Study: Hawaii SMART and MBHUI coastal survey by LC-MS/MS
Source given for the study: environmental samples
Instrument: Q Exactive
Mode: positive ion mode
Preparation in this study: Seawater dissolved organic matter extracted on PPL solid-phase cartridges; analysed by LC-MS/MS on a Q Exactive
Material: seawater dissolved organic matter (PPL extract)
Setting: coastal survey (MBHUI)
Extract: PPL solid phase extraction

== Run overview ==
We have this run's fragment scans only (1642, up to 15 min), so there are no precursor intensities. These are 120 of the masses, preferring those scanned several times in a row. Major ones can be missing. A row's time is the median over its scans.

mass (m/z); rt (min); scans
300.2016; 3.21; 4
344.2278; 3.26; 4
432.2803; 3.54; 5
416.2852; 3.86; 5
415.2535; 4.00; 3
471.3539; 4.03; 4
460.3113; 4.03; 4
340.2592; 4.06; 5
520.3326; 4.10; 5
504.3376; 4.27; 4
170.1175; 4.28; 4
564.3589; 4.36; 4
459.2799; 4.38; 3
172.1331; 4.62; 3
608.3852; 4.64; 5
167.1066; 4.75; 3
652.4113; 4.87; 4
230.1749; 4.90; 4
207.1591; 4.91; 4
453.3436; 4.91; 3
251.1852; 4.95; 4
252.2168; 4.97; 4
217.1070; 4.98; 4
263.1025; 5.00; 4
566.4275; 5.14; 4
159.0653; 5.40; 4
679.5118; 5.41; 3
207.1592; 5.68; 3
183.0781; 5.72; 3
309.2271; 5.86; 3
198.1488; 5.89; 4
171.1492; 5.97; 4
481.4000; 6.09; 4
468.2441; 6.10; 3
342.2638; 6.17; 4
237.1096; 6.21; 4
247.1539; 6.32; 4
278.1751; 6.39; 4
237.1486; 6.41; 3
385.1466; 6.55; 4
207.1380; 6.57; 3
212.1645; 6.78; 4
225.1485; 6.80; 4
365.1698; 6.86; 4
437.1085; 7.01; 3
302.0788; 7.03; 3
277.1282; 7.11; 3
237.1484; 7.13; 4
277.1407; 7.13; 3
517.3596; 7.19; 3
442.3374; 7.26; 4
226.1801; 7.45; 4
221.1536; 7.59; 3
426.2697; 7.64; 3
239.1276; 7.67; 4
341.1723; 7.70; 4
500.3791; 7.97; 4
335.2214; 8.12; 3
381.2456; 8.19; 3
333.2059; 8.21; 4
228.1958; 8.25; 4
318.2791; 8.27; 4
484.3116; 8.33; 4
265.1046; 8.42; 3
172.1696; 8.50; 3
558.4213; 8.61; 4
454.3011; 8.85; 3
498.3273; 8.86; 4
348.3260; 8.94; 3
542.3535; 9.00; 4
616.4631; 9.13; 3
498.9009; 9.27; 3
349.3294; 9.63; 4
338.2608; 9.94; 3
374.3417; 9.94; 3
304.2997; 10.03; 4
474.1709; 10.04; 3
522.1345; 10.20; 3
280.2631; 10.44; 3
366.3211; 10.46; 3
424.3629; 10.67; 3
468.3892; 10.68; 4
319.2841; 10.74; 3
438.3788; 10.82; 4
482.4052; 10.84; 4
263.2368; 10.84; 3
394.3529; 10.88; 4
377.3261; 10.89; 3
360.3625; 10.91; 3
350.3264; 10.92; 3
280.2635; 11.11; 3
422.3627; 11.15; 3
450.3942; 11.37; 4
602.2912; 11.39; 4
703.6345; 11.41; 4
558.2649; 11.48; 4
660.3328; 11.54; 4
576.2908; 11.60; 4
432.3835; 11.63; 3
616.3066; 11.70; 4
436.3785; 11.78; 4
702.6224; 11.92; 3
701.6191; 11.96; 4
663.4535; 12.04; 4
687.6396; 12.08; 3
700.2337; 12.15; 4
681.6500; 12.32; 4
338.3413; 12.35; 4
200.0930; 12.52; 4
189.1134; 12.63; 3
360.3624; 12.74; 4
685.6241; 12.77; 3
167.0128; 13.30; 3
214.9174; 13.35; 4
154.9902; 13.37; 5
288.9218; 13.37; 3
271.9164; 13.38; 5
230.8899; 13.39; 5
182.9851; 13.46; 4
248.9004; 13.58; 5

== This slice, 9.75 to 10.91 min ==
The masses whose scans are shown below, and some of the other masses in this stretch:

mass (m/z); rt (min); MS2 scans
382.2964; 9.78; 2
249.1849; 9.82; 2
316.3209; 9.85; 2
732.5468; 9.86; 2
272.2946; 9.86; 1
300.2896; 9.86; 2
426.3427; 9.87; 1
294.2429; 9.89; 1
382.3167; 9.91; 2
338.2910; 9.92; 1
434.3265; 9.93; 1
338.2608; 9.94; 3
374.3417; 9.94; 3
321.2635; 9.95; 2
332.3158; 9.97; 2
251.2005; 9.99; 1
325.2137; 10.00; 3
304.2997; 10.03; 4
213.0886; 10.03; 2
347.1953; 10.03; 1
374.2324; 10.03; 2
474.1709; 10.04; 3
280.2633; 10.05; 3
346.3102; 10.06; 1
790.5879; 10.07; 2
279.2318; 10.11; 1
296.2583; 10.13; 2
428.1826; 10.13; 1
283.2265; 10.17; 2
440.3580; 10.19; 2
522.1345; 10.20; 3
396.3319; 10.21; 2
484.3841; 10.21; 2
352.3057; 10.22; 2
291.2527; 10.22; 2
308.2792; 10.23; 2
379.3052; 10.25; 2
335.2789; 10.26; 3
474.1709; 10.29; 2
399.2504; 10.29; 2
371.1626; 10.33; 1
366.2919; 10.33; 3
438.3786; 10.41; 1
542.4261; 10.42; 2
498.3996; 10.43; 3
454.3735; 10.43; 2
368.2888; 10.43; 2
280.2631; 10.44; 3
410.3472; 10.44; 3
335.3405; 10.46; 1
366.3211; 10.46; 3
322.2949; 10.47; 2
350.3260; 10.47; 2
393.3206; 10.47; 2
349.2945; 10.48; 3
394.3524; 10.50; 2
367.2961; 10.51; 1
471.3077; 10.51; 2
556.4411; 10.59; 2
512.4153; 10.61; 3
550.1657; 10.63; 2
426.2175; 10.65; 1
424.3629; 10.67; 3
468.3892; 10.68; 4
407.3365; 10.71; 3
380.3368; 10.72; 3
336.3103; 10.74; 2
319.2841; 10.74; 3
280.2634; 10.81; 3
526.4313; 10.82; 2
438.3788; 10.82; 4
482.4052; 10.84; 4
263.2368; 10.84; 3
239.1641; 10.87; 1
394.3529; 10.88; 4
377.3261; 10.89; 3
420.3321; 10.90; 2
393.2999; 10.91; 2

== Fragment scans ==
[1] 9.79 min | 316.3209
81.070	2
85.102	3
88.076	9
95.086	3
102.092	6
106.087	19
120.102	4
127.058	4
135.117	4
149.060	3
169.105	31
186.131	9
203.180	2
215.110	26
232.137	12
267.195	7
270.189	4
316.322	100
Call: Ion formula C19H42NO2+; adduct and structure open.

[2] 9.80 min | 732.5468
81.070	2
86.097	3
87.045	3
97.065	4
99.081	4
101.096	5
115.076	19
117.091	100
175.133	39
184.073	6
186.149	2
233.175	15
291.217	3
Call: Likely PPG (12), CC(O)COC(C)COC(C)COC(C)COC(C)COC(C)COC(C)COC(C)COC(C)COC(C)COC(C)COC(C)CO (C36H74O13, [M+NH4]+). Likely class: Organooxygen compounds.
Peak assignments: m/z 97.065 C6H9O+ | m/z 99.081 C6H11O+ | m/z 101.096 C6H13O+ | m/z 115.076 C6H11O2+ | m/z 117.091 C6H13O2+ | m/z 175.133 C9H19O3+ | m/z 233.175 C12H25O4+
Structure candidates for C36H74O13 [M+NH4]+, most likely first: PPG (12), CC(O)COC(C)COC(C)COC(C)COC(C)COC(C)COC(C)COC(C)COC(C)COC(C)COC(C)COC(C)CO (89%) | other (11%)

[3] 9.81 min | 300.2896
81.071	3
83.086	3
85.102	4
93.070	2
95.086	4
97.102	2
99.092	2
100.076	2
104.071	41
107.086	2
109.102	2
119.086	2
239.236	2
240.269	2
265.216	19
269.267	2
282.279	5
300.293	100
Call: Small ions: 104.071 C4H10NO2+, 97.102 C7H13+, 95.086 C7H11+, 93.070 C7H9+, 85.102 C6H13+, 83.086 C6H11+, 81.071 C6H9+.

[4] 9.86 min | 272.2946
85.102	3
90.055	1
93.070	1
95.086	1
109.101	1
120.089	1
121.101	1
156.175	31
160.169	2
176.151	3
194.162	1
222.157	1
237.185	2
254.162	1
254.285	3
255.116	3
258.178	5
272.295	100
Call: Ion formula C17H38NO+; adduct and structure open.
Peak assignments: m/z 85.102 C6H13+ | m/z 156.175 C10H22N+ | m/z 160.169 C9H22NO+ | m/z 254.285 C17H36N+ loss of H2O | m/z 272.295 C17H38NO+ (precursor)

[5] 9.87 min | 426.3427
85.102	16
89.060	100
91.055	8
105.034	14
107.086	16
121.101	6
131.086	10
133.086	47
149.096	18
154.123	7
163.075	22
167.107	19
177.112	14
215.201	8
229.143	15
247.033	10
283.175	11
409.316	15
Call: Ion C21H48NO7+, likely [M+NH4]+ of C21H44O7; structure open. Likely class: Organooxygen compounds.
Peak assignments: m/z 85.102 C6H13+ | m/z 89.060 C4H9O2+ | m/z 91.055 C7H7+ | m/z 105.034 C7H5O+ | m/z 107.086 C8H11+ | m/z 121.101 C9H13+ | m/z 131.086 C10H11+ | m/z 133.086 C6H13O3+ | m/z 149.096 C10H13O+ | m/z 154.123 C9H16NO+ | m/z 163.075 C10H11O2+ | m/z 167.107 C10H15O2+ | m/z 177.112 C8H17O4+ | m/z 215.201 C13H27O2+ | m/z 229.143 C12H21O4+ | m/z 283.175 C12H27O7+
Structure candidates for C21H44O7 [M+NH4]+, most likely first: CCCCCCCCCOCCOCCOCCOCCOCCOCCO (18%) | other (82%)

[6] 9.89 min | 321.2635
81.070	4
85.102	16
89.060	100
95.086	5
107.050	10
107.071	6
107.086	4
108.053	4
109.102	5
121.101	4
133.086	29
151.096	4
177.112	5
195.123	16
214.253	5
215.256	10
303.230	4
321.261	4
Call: [M+H]+ of C17H36O5; a weak lead is 2-[2-[2-(2-nonoxyethoxy)ethoxy]ethoxy]ethanol, CCCCCCCCCOCCOCCOCCOCCO or something close to it.
Peak assignments: m/z 85.102 C6H13+ | m/z 95.086 C7H11+ | m/z 107.050 C7H7O+ | m/z 107.071 C4H11O3+ | m/z 109.102 C8H13+ | m/z 151.096 C6H15O4+ | m/z 195.123 C8H19O5+ | m/z 321.261 C17H37O5+ (precursor)
Structure candidates for C17H36O5 [M+H]+, most likely first: 2-[2-[2-(2-nonoxyethoxy)ethoxy]ethoxy]ethanol, CCCCCCCCCOCCOCCOCCOCCO (20%) | other (80%)

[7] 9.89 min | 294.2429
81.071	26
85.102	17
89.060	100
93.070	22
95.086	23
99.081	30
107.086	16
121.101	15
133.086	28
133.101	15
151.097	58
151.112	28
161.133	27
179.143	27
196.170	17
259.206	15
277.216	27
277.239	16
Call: Ion formula C18H32NO2+; adduct and structure open.
Peak assignments: m/z 81.071 C6H9+ | m/z 85.102 C6H13+ | m/z 93.070 C7H9+ | m/z 95.086 C7H11+ | m/z 99.081 C6H11O+ | m/z 107.086 C8H11+ | m/z 121.101 C9H13+ | m/z 133.101 C10H13+ | m/z 151.112 C10H15O+ | m/z 161.133 C12H17+ | m/z 179.143 C12H19O+ | m/z 196.170 C12H22NO+ loss of C6H10O | m/z 259.206 C18H27O+ loss of H2O + NH3 | m/z 277.216 C18H29O2+ loss of NH3

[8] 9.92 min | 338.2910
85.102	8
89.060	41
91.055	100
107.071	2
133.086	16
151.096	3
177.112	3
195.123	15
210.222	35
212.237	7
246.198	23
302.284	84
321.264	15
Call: Elutes with scan 6, and together they fit one molecule, C17H36O5, as [M+H]+ there and [M+NH4]+ here. So this ion is probably C17H40NO5+.
Peak assignments: m/z 85.102 C6H13+ | m/z 91.055 C7H7+ | m/z 195.123 C8H19O5+ | m/z 210.222 C14H28N+ | m/z 212.237 C14H30N+ | m/z 321.264 C17H37O5+ loss of NH3

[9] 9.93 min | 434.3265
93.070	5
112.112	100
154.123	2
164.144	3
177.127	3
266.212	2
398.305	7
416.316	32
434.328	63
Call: Ion formula C26H44NO4+; adduct and structure open. Likely class: Steroids and steroid derivatives.
Peak assignments: m/z 93.070 C7H9+ | m/z 112.112 C7H14N+ | m/z 398.305 C26H40NO2+ loss of 2 H2O | m/z 416.316 C26H42NO3+ loss of H2O | m/z 434.328 C26H44NO4+ (precursor)

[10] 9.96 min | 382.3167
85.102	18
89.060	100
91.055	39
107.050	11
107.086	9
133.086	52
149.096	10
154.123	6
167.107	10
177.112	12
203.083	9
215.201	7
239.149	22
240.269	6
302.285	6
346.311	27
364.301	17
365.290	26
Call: Ion C19H44NO6+, likely [M+NH4]+ of C19H40O6; structure open. A better scan would help confirm this.
Peak assignments: m/z 85.102 C6H13+ | m/z 89.060 C4H9O2+ | m/z 91.055 C7H7+ | m/z 107.050 C7H7O+ | m/z 107.086 C8H11+ | m/z 133.086 C6H13O3+ | m/z 149.096 C10H13O+ | m/z 154.123 C9H16NO+ | m/z 167.107 C10H15O2+ | m/z 177.112 C8H17O4+ | m/z 239.149 C10H23O6+ | m/z 240.269 C16H34N+ | m/z 365.290 C19H41O6+ loss of NH3

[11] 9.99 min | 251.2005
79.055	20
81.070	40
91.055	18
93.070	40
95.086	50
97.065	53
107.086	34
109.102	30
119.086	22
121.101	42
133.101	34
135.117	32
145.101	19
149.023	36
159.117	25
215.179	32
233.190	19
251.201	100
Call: Ion formula C16H27O2+; adduct and structure open.
Peak assignments: m/z 79.055 C6H7+ | m/z 81.070 C6H9+ | m/z 91.055 C7H7+ | m/z 93.070 C7H9+ | m/z 95.086 C7H11+ | m/z 97.065 C6H9O+ | m/z 107.086 C8H11+ | m/z 109.102 C8H13+ | m/z 119.086 C9H11+ | m/z 121.101 C9H13+ | m/z 133.101 C10H13+ | m/z 135.117 C10H15+ | m/z 215.179 C16H23+ loss of 2 H2O | m/z 251.201 C16H27O2+ (precursor)

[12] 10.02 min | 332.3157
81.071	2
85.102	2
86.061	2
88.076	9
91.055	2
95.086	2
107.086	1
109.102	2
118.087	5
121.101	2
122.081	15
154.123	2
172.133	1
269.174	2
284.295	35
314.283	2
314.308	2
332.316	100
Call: Best ion formula, uncertain: C19H42NO3+.
Peak assignments: m/z 81.071 C6H9+ | m/z 85.102 C6H13+ | m/z 86.061 C4H8NO+ | m/z 88.076 C4H10NO+ | m/z 91.055 C7H7+ | m/z 95.086 C7H11+ | m/z 109.102 C8H13+ | m/z 118.087 C5H12NO2+ | m/z 121.101 C9H13+ | m/z 122.081 C4H12NO3+ | m/z 154.123 C9H16NO+ | m/z 284.295 C18H38NO+ loss of CH4O2 | m/z 332.316 C19H42NO3+ (precursor)

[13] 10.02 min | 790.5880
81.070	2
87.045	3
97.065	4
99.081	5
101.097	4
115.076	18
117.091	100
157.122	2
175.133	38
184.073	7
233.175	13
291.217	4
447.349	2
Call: Likely CC(O)COC(C)COC(C)COC(C)COC(C)COC(C)COC(C)COC(C)COC(C)COC(C)COC(C)COC(C)COC(C)CO (C39H80O14, [M+NH4]+).
Peak assignments: m/z 97.065 C6H9O+ | m/z 99.081 C6H11O+ | m/z 101.097 C6H13O+ | m/z 115.076 C6H11O2+ | m/z 117.091 C6H13O2+ | m/z 175.133 C9H19O3+ | m/z 233.175 C12H25O4+
Structure candidates for C39H80O14 [M+NH4]+, most likely first: CC(O)COC(C)COC(C)COC(C)COC(C)COC(C)COC(C)COC(C)COC(C)COC(C)COC(C)COC(C)COC(C)CO (76%) | other (24%)

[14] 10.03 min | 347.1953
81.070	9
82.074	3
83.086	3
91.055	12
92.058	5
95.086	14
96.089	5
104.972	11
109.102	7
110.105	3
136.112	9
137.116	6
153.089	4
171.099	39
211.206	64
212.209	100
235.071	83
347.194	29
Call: Best ion formula, uncertain: C15H33NaO5P+. A better scan would help confirm this.
Peak assignments: m/z 81.070 C6H9+ | m/z 91.055 C7H7+ | m/z 95.086 C7H11+ | m/z 104.972 H3NaO3P+ | m/z 109.102 C8H13+ | m/z 153.089 C7H14NaO2+ | m/z 211.206 C14H27O+ | m/z 235.071 C7H17NaO5P+ | m/z 347.194 C15H33NaO5P+ (precursor)

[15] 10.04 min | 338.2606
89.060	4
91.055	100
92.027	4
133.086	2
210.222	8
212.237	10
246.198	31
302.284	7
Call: Small ions: 91.055 C7H7+. Formula candidates: C21H37ClN+ 0.11.

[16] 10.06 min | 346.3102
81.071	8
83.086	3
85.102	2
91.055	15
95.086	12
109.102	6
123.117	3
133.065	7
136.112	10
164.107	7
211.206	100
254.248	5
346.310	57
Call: Ion C23H40NO+, likely [M]+ of C23H40NO; structure open. Likely class: Benzene and substituted derivatives.
Peak assignments: m/z 81.071 C6H9+ | m/z 91.055 C7H7+ | m/z 95.086 C7H11+ | m/z 109.102 C8H13+ | m/z 133.065 C9H9O+ | m/z 136.112 C9H14N+ | m/z 164.107 C10H14NO+ | m/z 211.206 C14H27O+ | m/z 254.248 C16H32NO+ loss of C7H8 | m/z 346.310 C23H40NO+ (precursor)
Structure candidates for C23H40NO [M]+, most likely first: CCCCCCCCCCC(=O)CCC[N+](C)(C)Cc1ccccc1 (in silico) (17%) | other (83%)

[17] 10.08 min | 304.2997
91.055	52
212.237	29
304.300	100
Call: [M]+ of C21H38N: Benzododecinium, CCCCCCCCCCCC[N+](C)(C)Cc1ccccc1, or an isomer much like it. Likely class: Benzene and substituted derivatives.
Peak assignments: m/z 91.055 C7H7+ | m/z 212.237 C14H30N+ loss of C7H8 | m/z 304.300 C21H38N+ (precursor)

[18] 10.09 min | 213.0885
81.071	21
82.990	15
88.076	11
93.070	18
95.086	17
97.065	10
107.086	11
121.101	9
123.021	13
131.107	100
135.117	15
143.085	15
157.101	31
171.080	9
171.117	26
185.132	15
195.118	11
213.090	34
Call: Small ions: 131.107 C7H15O2+, 121.101 C9H13+, 107.086 C8H11+, 97.065 C6H9O+, 95.086 C7H11+, 93.070 C7H9+, 88.076 C4H10NO+, 81.071 C6H9+.

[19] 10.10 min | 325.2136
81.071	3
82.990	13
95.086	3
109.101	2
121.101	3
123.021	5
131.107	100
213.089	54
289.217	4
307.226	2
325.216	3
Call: Best ion formula, uncertain: C15H34O5P+.
Peak assignments: m/z 82.990 H4O3P+ | m/z 123.021 C3H8O3P+ | m/z 131.107 C7H15O2+ | m/z 213.089 C7H18O5P+ | m/z 325.216 C15H34O5P+ (precursor)

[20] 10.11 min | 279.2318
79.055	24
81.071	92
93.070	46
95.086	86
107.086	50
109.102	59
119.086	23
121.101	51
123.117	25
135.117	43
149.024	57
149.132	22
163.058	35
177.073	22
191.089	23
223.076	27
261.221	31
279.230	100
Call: Neutral losses: H2O to 261.221. Formula candidates: C18H31O2+ 0.91. If C18H31O2+: assigned ions: 261.221 C18H29O+, 149.132 C11H17+, 135.117 C10H15+, 123.117 C9H15+, 121.101 C9H13+, 119.086 C9H11+, 109.102 C8H13+, 107.086 C8H11+, 95.086 C7H11+, 93.070 C7H9+, 81.071 C6H9+, 79.055 C6H7+.

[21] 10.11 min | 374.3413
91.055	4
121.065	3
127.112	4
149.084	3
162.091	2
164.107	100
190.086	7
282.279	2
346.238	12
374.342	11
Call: Ion C25H44NO+, likely [M+H]+ of C25H43NO; structure open.
Peak assignments: m/z 127.112 C8H15O+ | m/z 164.107 C10H14NO+ | m/z 374.342 C25H44NO+ (precursor)

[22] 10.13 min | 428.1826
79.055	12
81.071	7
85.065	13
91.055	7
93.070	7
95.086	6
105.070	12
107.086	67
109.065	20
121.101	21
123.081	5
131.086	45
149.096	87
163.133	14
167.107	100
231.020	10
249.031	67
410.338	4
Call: Small ions: 163.133 C8H19O3+, 149.096 C10H13O+, 131.086 C10H11+, 121.101 C9H13+, 109.065 C7H9O+, 107.086 C8H11+, 105.070 C8H9+, 95.086 C7H11+, 93.070 C7H9+, 91.055 C7H7+, 85.065 C5H9O+, 81.071 C6H9+, 79.055 C6H7+.

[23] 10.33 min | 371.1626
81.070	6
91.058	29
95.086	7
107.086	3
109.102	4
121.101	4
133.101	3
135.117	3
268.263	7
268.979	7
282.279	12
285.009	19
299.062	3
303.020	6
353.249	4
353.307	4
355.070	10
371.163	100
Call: Small ions: 135.117 C10H15+, 133.101 C10H13+, 121.101 C9H13+, 109.102 C8H13+, 107.086 C8H11+, 95.086 C7H11+, 81.070 C6H9+.

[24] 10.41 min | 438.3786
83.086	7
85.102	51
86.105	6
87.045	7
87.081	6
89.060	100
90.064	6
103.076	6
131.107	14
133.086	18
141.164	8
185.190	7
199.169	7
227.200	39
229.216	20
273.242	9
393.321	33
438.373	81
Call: Neutral losses: C2H7N to 393.321. Small ions: 141.164 C10H21+, 133.086 C6H13O3+, 131.107 C7H15O2+, 103.076 C5H11O2+, 89.060 C4H9O2+, 87.081 C5H11O+, 87.045 C4H7O2+, 85.102 C6H13+, 83.086 C6H11+.

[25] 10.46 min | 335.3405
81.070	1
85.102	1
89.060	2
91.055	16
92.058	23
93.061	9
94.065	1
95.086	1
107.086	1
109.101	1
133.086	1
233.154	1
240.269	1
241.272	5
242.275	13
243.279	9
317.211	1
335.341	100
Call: Small ions: 91.055 C7H7+, 89.060 C4H9O2+.

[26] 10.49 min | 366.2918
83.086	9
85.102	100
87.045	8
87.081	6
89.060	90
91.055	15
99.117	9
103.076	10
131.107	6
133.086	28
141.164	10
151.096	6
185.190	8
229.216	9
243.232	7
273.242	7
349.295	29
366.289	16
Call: Ion formula C23H41ClN+; adduct and structure open. A better scan would help confirm this. Some main peaks are unassigned, so the spectrum may be mixed.

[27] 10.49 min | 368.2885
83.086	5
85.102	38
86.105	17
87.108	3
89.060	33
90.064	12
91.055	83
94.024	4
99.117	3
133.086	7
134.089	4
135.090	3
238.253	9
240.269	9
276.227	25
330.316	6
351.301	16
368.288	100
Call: Small ions: 133.086 C6H13O3+, 91.055 C7H7+, 89.060 C4H9O2+, 85.102 C6H13+, 83.086 C6H11+.

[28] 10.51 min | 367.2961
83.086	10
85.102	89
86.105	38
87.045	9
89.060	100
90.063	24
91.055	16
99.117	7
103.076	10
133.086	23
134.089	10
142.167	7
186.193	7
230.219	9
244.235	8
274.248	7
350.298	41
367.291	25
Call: Small ions: 133.086 C6H13O3+, 103.076 C5H11O2+, 99.117 C7H15+, 91.055 C7H7+, 89.060 C4H9O2+, 87.045 C4H7O2+, 85.102 C6H13+, 83.086 C6H11+.

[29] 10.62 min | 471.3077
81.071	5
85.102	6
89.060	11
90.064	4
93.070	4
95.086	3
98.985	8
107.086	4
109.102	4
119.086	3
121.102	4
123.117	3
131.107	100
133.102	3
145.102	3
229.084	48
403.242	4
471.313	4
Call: Ion C22H48O8P+, likely [M+H]+ of C22H47O8P; structure open. Likely class: Organic phosphoric acids and derivatives.
Peak assignments: m/z 81.071 C6H9+ | m/z 85.102 C6H13+ | m/z 89.060 C4H9O2+ | m/z 93.070 C7H9+ | m/z 98.985 H4O4P+ | m/z 109.102 C8H13+ | m/z 121.102 C9H13+ | m/z 131.107 C7H15O2+ | m/z 229.084 C7H18O6P+ | m/z 471.313 C22H48O8P+ (precursor)

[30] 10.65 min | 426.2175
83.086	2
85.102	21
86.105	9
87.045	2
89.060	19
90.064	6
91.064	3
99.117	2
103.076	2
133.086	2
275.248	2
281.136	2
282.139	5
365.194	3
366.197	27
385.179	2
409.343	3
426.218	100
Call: Neutral losses: C2H4O2 to 366.197. Small ions: 133.086 C6H13O3+, 103.076 C5H11O2+, 99.117 C7H15+, 89.060 C4H9O2+, 87.045 C4H7O2+, 85.102 C6H13+, 83.086 C6H11+. Formula candidates: C27H28N3O2+ 0.41.

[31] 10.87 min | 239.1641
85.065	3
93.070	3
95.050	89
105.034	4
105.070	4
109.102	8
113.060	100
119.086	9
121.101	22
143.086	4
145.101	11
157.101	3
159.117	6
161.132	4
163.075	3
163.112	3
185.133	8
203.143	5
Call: Ion formula C14H23O3+; adduct and structure open. A better scan would help confirm this.
Peak assignments: m/z 95.050 C6H7O+ | m/z 105.034 C7H5O+ | m/z 109.102 C8H13+ | m/z 113.060 C6H9O2+ | m/z 119.086 C9H11+ | m/z 121.101 C9H13+ | m/z 145.101 C11H13+ | m/z 159.117 C12H15+ | m/z 185.133 C14H17+ loss of 3 H2O | m/z 203.143 C14H19O+ loss of 2 H2O

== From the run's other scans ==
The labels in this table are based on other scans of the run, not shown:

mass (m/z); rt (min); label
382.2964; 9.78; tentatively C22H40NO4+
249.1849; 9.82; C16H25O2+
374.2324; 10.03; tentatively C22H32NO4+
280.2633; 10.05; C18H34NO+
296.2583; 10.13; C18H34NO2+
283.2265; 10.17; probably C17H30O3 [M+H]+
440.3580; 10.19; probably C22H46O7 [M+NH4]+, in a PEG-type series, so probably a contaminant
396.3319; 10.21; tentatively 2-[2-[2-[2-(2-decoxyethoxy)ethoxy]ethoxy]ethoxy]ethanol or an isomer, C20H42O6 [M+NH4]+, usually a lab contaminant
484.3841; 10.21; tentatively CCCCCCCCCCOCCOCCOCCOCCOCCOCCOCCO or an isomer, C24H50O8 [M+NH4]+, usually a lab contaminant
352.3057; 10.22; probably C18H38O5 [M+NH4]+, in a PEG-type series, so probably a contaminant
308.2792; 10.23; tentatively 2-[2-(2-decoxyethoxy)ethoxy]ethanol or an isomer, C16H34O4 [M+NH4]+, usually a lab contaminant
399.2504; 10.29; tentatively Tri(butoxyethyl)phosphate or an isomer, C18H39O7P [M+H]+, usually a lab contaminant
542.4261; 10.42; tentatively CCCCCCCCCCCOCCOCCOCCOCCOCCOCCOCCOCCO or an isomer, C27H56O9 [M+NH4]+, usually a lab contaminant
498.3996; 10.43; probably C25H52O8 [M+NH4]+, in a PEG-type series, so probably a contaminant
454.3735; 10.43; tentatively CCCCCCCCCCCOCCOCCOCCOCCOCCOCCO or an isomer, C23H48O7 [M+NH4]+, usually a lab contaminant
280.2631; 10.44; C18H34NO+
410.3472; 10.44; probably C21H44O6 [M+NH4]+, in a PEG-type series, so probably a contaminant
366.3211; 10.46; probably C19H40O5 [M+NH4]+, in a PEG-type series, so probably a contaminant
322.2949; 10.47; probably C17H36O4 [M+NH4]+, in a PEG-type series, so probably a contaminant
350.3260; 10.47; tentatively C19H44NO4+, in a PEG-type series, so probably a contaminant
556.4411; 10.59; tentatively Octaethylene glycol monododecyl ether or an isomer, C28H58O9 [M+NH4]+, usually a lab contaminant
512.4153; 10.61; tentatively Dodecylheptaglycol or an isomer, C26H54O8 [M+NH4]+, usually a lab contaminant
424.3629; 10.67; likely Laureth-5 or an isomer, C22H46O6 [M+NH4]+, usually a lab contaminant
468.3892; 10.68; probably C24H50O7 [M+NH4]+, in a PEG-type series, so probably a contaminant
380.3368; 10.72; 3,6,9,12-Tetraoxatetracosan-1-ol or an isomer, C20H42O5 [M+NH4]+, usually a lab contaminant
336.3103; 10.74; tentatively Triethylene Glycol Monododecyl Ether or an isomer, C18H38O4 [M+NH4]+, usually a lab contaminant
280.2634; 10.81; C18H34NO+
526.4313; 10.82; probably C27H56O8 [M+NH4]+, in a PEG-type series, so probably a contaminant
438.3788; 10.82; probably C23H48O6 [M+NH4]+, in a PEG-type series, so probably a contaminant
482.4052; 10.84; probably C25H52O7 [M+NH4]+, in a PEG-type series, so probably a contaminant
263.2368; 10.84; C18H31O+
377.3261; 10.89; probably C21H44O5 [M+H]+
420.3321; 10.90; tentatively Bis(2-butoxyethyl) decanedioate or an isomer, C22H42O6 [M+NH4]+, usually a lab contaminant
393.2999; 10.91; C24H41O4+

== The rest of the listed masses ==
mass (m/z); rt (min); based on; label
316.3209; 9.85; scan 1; probably C19H42NO2+
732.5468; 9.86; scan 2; likely PPG (12), C36H74O13 [M+NH4]+, usually a lab contaminant
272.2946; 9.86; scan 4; C17H38NO+
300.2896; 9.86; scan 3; unlabelled
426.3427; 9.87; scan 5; probably C21H44O7 [M+NH4]+
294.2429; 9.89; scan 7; C18H32NO2+
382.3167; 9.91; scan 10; probably C19H40O6 [M+NH4]+
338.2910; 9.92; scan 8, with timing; probably [M+NH4]+ of the molecule that gives 321.2635 (C17H36O5), usually a lab contaminant
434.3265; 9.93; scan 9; C26H44NO4+
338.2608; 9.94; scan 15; unlabelled
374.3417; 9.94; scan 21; probably C25H43NO [M+H]+
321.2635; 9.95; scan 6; tentatively 2-[2-[2-(2-nonoxyethoxy)ethoxy]ethoxy]ethanol or an isomer, C17H36O5 [M+H]+, usually a lab contaminant
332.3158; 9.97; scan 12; tentatively C19H42NO3+
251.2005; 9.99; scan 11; C16H27O2+
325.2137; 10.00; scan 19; tentatively C15H34O5P+
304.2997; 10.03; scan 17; Benzododecinium or an isomer, C21H38N [M]+, usually a lab contaminant
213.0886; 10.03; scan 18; unlabelled
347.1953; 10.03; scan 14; tentatively C15H33NaO5P+
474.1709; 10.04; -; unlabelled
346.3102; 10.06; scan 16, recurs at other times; probably C23H40NO [M]+ (perhaps background, or a peak's tail)
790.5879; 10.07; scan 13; likely CC(O)COC(C)COC(C)COC(C)COC(C)COC(C)COC(C)COC(C)COC(C)COC(C)COC(C)COC(C)COC(C)CO, C39H80O14 [M+NH4]+, usually a lab contaminant
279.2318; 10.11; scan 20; unlabelled
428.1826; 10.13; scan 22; unlabelled
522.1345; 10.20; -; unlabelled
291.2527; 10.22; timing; probably [M+H]+ of the molecule that gives 308.2792 (tentatively 2-[2-(2-decoxyethoxy)ethoxy]ethanol or an isomer), usually a lab contaminant
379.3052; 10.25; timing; probably [M+H]+ of the molecule that gives 396.3319 (C20H42O6), usually a lab contaminant
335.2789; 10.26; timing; probably [M+H]+ of the molecule that gives 352.3057 (C18H38O5), in a PEG-type series, so probably a contaminant
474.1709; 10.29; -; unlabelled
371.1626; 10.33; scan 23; unlabelled
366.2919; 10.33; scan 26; probably C23H41ClN+ (the spectrum may be mixed)
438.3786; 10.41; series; likely an ethoxylated polymer, in a series 44.026 Da apart in neutral mass
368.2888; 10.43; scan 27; unlabelled
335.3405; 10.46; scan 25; unlabelled
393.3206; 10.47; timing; probably [M+H]+ of the molecule that gives 410.3472 (C21H44O6), in a PEG-type series, so probably a contaminant
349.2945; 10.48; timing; probably [M+H]+ of the molecule that gives 366.3211 (C19H40O5), in a PEG-type series, so probably a contaminant
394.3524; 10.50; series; likely an ethoxylated polymer, in a series 44.026 Da apart in neutral mass
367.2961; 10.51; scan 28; unlabelled
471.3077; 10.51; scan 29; probably C22H47O8P [M+H]+
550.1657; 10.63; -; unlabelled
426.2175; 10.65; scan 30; unlabelled
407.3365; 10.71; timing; probably [M+H]+ of the molecule that gives 424.3629 (likely Laureth-5 or an isomer), usually a lab contaminant
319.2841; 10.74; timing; probably [M+H]+ of the molecule that gives 336.3103 (tentatively Triethylene Glycol Monododecyl Ether or an isomer), usually a lab contaminant
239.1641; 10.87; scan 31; probably C14H23O3+
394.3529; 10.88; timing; probably [M+NH4]+ of the molecule that gives 377.3261 (C21H44O5)

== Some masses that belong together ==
- At 9.95 min, 2 masses probably come from one molecule, tentatively 2-[2-[2-(2-nonoxyethoxy)ethoxy]ethoxy]ethanol or an isomer (C17H36O5), usually a lab contaminant: 321.2635 [M+H]+ and 338.2910 [M+NH4]+.
- At 10.21 min, 2 masses probably come from one molecule, tentatively 2-[2-[2-[2-(2-decoxyethoxy)ethoxy]ethoxy]ethoxy]ethanol or an isomer (C20H42O6), usually a lab contaminant: 396.3319 [M+NH4]+ and 379.3052 [M+H]+.
- At 10.22 min, 2 masses probably come from one molecule, C18H38O5, in a PEG-type series, so probably a contaminant: 352.3057 [M+NH4]+ and 335.2789 [M+H]+.
- At 10.23 min, 2 masses probably come from one molecule, tentatively 2-[2-(2-decoxyethoxy)ethoxy]ethanol or an isomer (C16H34O4), usually a lab contaminant: 308.2792 [M+NH4]+ and 291.2527 [M+H]+.
- At 10.44 min, 2 masses probably come from one molecule, C21H44O6, in a PEG-type series, so probably a contaminant: 410.3472 [M+NH4]+ and 393.3206 [M+H]+.
- At 10.46 min, 2 masses probably come from one molecule, C19H40O5, in a PEG-type series, so probably a contaminant: 366.3211 [M+NH4]+ and 349.2945 [M+H]+.
- At 10.67 min, 2 masses probably come from one molecule, likely Laureth-5 or an isomer (C22H46O6), usually a lab contaminant: 424.3629 [M+NH4]+ and 407.3365 [M+H]+.
- At 10.74 min, 2 masses probably come from one molecule, tentatively Triethylene Glycol Monododecyl Ether or an isomer (C18H38O4), usually a lab contaminant: 336.3103 [M+NH4]+ and 319.2841 [M+H]+.
- At 10.89 min, 2 masses probably come from one molecule, C21H44O5: 377.3261 [M+H]+ and 394.3529 [M+NH4]+.